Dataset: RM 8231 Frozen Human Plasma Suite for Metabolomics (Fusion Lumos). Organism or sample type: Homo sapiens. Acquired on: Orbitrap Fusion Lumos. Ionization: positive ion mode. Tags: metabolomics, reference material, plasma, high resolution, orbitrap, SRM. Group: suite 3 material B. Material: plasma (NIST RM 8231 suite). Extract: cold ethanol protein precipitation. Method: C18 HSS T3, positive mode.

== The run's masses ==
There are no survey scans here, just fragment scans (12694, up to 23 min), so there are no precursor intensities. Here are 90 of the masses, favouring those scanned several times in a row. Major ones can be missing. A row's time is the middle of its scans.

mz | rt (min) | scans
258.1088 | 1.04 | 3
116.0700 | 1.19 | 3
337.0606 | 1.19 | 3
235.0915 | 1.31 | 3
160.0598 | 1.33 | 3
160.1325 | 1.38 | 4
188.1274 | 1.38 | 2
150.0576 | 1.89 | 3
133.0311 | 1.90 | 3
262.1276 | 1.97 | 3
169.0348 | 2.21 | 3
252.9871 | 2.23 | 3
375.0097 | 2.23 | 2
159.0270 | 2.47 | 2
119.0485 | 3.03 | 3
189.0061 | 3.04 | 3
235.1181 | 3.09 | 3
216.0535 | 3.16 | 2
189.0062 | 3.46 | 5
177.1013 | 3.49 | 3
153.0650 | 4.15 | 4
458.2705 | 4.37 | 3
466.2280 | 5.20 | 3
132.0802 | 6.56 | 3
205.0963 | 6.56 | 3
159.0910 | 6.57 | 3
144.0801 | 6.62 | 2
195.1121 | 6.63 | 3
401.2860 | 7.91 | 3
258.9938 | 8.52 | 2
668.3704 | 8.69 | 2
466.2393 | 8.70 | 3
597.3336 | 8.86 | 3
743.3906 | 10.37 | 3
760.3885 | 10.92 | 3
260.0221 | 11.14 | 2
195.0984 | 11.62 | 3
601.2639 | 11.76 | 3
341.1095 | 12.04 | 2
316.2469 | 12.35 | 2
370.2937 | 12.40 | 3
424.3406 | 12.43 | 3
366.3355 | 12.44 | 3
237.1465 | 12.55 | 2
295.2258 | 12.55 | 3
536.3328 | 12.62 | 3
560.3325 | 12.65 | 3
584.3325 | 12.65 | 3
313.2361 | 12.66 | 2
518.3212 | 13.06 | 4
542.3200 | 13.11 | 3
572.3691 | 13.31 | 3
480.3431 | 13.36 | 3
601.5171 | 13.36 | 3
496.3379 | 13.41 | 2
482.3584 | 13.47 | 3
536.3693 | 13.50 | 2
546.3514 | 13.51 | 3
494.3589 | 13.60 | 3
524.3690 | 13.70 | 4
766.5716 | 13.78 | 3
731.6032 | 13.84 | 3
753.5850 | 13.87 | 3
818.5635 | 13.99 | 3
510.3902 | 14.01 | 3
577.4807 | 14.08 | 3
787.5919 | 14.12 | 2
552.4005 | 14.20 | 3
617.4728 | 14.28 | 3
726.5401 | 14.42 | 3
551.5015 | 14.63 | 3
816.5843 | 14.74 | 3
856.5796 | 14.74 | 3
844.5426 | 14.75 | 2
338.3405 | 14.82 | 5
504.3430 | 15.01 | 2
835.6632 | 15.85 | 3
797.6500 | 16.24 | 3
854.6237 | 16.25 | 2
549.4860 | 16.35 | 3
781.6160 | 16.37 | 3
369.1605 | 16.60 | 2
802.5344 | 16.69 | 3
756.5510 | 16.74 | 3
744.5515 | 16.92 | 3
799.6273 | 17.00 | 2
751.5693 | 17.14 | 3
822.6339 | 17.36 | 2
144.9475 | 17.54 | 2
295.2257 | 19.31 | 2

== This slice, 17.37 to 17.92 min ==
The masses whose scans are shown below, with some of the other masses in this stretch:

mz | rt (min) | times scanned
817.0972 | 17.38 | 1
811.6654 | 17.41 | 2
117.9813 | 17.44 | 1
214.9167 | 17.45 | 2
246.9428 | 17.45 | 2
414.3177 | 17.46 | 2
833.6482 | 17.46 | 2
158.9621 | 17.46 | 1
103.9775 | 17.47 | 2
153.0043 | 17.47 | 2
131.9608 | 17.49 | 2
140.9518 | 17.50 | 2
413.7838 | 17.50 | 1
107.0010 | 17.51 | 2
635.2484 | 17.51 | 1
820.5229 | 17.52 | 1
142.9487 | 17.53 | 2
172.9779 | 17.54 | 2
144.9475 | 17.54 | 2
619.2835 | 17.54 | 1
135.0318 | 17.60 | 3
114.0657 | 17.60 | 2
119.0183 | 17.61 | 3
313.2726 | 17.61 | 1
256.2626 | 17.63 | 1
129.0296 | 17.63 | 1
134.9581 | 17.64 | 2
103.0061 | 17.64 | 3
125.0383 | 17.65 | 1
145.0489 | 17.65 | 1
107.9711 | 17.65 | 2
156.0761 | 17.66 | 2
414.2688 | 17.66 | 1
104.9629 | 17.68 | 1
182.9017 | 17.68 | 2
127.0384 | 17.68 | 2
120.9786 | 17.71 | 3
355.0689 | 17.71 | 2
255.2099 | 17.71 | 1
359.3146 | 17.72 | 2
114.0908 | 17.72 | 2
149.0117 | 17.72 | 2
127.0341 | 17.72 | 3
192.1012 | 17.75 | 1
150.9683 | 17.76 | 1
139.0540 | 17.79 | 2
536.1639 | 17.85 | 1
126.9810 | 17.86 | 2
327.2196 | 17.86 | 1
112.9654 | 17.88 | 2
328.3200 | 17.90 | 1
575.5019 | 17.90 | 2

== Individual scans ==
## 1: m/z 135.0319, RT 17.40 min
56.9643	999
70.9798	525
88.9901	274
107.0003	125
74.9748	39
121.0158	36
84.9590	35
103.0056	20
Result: Neutral losses: C2H4 to 107.0003, C2H6O to 88.9901.

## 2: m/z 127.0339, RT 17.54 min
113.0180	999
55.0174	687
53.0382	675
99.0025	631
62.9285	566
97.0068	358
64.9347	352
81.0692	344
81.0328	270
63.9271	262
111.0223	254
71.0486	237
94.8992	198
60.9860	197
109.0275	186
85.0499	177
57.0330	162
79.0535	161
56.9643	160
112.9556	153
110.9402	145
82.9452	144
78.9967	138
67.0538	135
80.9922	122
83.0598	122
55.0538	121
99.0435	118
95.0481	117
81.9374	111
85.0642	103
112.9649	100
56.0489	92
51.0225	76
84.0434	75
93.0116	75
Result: Neutral losses: C2H4 to 99.0025, C2H6O to 80.9922. Fragments with one fitting formula: 67.0538 C5H7+, 53.0382 C4H5+, 51.0225 C4H3+.

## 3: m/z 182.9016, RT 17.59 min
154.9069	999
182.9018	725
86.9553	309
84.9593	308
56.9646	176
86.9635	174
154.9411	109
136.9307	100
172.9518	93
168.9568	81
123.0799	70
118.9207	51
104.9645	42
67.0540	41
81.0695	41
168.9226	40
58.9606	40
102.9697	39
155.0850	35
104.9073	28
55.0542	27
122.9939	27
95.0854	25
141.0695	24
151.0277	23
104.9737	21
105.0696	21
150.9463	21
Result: Likely inorganic or metal-containing ion.

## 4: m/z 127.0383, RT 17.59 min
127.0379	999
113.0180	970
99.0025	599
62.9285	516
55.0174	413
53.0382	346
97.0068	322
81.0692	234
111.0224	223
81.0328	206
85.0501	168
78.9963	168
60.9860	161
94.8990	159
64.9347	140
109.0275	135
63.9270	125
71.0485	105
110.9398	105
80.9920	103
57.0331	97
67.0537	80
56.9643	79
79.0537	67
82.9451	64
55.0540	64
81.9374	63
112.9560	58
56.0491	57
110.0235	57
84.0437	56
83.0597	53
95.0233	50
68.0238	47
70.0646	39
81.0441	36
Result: Neutral losses: H2O to 109.0275, CH2O2 to 81.0328, C2H2O3 to 53.0382. Best ion formula, uncertain: C6H7O3+. Some main peaks are unassigned, so the spectrum may be mixed.

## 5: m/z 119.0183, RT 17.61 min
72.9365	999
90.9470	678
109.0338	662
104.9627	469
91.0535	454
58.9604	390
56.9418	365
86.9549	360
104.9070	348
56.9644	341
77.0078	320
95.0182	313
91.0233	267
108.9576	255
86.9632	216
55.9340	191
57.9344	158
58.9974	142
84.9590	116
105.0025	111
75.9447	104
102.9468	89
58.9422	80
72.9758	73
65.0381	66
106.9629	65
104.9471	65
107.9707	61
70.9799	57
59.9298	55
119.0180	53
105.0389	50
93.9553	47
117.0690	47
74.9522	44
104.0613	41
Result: Likely inorganic or metal-containing ion.

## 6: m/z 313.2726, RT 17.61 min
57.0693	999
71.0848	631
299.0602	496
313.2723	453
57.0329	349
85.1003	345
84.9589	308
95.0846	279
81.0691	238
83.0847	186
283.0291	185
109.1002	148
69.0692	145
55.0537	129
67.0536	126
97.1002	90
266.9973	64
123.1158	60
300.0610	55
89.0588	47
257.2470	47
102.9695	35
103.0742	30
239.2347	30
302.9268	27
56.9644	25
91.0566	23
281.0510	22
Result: Fragments: 71.0848 C5H11+, 57.0693 C4H9+, 57.0329 C3H5O+. A weak lead: MG 16:0, C19H38O4, [M+H-H2O]+.

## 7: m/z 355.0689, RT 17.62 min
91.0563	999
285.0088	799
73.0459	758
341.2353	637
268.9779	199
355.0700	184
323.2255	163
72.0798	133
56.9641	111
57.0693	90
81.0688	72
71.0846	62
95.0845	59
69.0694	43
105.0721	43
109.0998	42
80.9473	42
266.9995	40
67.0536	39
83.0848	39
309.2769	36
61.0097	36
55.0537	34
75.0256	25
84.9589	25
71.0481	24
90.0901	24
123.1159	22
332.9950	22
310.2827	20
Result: Likely metal adduct ion.

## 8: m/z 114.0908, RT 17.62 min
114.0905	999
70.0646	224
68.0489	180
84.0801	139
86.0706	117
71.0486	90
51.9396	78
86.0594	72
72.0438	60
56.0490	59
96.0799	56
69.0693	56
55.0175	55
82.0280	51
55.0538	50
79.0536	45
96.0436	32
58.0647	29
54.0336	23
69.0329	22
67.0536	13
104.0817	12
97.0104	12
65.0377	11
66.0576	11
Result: Neutral losses: C2H4 to 86.0594, CH2O to 84.0801, C3H6 to 72.0438, C2H6O to 68.0489. Likely formula C6H11NO ([M+H]+, ion C6H12NO+).
Ranked candidates for C6H11NO [M+H]+: Caprolactam, OC1=NCCCCC1 (0.16) | 2-imino-4-methylpentanal, CC(C)CC(=N)C=O (0.05) | 2-iminohexanal, CCCCC(=N)C=O (0.05) | other (0.74)

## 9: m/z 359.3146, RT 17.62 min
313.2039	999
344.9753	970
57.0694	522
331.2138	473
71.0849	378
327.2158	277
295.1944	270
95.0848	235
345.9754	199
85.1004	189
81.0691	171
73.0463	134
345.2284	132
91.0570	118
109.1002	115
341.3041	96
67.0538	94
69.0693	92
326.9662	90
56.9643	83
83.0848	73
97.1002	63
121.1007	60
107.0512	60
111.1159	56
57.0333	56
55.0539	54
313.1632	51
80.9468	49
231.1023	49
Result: Assigned product ions: 71.0849 C5H11+, 57.0694 C4H9+. The ion is C21H43O4+. Some main peaks are unassigned, so the spectrum may be mixed.

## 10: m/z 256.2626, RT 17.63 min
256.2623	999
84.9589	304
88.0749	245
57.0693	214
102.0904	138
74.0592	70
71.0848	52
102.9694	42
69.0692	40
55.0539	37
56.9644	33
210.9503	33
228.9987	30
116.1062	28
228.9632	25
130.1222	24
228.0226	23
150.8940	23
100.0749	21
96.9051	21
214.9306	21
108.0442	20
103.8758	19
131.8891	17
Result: The ion is C16H34NO+. Likely class: Fatty Acyls.

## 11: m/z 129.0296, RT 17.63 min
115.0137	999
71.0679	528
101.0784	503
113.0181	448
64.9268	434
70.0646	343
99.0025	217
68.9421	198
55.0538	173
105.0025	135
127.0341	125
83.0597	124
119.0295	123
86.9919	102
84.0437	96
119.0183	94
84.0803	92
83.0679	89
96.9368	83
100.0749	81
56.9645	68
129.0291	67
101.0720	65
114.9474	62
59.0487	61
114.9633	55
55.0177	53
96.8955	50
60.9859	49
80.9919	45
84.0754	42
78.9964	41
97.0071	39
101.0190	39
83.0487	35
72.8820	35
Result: Probably not a sample metabolite as such: magnesium adduct ion, MgC6H5N2+.

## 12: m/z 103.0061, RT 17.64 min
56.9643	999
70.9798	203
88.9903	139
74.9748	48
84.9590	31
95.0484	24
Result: Likely inorganic or metal-containing ion.

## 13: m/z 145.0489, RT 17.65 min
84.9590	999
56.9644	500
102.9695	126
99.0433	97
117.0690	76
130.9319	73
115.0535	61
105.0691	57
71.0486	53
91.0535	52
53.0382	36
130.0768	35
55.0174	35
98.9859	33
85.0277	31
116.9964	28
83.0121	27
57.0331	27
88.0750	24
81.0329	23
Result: The ion is C6H9O4+. Some main peaks are unassigned, so the spectrum may be mixed.

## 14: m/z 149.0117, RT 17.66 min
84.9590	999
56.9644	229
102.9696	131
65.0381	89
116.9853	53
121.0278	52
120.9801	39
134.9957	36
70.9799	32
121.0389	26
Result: Probably not a sample metabolite as such: calcium adduct ion, CaC3H9O4+. This scan alone may not settle the call.

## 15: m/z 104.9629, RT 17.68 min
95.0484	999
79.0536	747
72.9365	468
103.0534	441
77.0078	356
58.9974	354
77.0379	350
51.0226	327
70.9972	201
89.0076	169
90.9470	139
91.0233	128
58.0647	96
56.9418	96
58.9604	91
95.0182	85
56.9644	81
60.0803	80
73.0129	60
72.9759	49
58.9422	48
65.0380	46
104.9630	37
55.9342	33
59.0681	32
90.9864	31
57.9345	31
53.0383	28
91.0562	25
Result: Neutral losses: CH4O to 72.9365.

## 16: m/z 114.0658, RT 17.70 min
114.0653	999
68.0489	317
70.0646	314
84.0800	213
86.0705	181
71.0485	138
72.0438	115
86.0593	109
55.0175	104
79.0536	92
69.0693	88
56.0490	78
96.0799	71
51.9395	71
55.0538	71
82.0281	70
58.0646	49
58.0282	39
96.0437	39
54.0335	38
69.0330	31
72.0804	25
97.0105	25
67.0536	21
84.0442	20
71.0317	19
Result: Neutral losses: CO to 86.0705. Likely formula C4H7N3O ([M+H]+, ion C4H8N3O+).

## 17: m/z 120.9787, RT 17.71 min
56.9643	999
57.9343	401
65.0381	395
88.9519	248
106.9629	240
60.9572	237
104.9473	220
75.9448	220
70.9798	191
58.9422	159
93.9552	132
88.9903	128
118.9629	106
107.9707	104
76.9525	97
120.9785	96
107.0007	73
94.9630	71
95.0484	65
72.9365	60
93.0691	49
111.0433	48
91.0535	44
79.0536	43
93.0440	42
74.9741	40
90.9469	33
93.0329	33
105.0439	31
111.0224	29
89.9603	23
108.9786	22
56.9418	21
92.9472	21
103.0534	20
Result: Likely inorganic or metal-containing ion.

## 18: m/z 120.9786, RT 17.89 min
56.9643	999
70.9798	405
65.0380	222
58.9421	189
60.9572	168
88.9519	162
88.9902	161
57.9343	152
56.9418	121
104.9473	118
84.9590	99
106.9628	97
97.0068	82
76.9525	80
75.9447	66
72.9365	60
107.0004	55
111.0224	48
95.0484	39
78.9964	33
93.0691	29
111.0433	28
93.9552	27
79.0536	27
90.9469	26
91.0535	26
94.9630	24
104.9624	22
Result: Likely inorganic or metal-containing ion.

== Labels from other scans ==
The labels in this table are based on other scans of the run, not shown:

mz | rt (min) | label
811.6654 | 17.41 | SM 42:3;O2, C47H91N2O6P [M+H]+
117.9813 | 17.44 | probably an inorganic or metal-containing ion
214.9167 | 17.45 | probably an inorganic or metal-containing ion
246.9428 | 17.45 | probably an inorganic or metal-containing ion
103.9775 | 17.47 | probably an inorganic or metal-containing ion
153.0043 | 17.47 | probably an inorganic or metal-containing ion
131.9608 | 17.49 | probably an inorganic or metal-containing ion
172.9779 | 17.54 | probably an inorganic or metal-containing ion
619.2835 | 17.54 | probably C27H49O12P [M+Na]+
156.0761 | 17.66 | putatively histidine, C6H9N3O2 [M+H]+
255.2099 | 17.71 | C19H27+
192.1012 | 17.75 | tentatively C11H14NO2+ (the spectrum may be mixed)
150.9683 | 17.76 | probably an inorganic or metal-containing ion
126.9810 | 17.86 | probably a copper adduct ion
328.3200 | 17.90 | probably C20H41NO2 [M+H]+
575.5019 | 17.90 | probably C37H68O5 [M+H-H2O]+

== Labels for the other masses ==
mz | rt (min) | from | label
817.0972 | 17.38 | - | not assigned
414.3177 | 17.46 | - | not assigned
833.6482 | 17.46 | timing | probably [M+Na]+ of the molecule that gives 811.6654 (SM 42:3;O2)
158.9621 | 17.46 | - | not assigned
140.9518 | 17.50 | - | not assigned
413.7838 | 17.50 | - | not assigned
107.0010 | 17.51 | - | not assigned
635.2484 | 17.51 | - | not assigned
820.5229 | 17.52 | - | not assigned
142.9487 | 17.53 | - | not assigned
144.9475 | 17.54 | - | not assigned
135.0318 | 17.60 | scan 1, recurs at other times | not assigned (perhaps background, or a peak's tail)
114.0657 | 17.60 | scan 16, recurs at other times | probably C4H7N3O [M+H]+ (perhaps background, or a peak's tail)
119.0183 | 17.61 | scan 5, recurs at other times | probably an inorganic or metal-containing ion (perhaps background, or a peak's tail)
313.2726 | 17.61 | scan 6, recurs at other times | tentatively MG 16:0, C19H38O4 [M+H-H2O]+ (perhaps background, or a peak's tail)
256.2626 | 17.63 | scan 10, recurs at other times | C16H34NO+ (perhaps background, or a peak's tail)
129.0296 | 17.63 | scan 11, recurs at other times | probably a magnesium adduct ion (perhaps background, or a peak's tail)
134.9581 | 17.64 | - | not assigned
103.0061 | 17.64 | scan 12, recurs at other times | probably an inorganic or metal-containing ion (perhaps background, or a peak's tail)
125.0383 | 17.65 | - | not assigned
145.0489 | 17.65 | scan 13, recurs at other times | probably C6H9O4+ (the spectrum may be mixed) (perhaps background, or a peak's tail)
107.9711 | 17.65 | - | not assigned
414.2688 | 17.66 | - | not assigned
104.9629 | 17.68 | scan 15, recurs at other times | not assigned (perhaps background, or a peak's tail)
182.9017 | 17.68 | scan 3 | probably an inorganic or metal-containing ion
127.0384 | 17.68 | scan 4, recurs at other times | tentatively C6H7O3+ (the spectrum may be mixed) (perhaps background, or a peak's tail)
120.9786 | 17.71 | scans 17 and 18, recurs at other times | probably an inorganic or metal-containing ion (perhaps background, or a peak's tail)
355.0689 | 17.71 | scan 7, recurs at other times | probably a metal adduct ion (perhaps background, or a peak's tail)
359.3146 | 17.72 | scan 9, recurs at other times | probably C21H43O4+ (the spectrum may be mixed) (perhaps background, or a peak's tail)
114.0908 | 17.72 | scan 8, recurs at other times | probably C6H11NO [M+H]+ (perhaps background, or a peak's tail)
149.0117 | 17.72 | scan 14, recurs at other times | probably a calcium adduct ion (perhaps background, or a peak's tail)
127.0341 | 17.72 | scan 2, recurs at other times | not assigned (perhaps background, or a peak's tail)
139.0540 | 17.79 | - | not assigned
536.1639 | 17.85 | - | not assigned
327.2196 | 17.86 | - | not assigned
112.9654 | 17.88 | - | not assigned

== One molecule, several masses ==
- At 17.41 min, 2 masses probably come from one molecule, SM 42:3;O2 (C47H91N2O6P): 811.6654 [M+H]+ and 833.6482 [M+Na]+.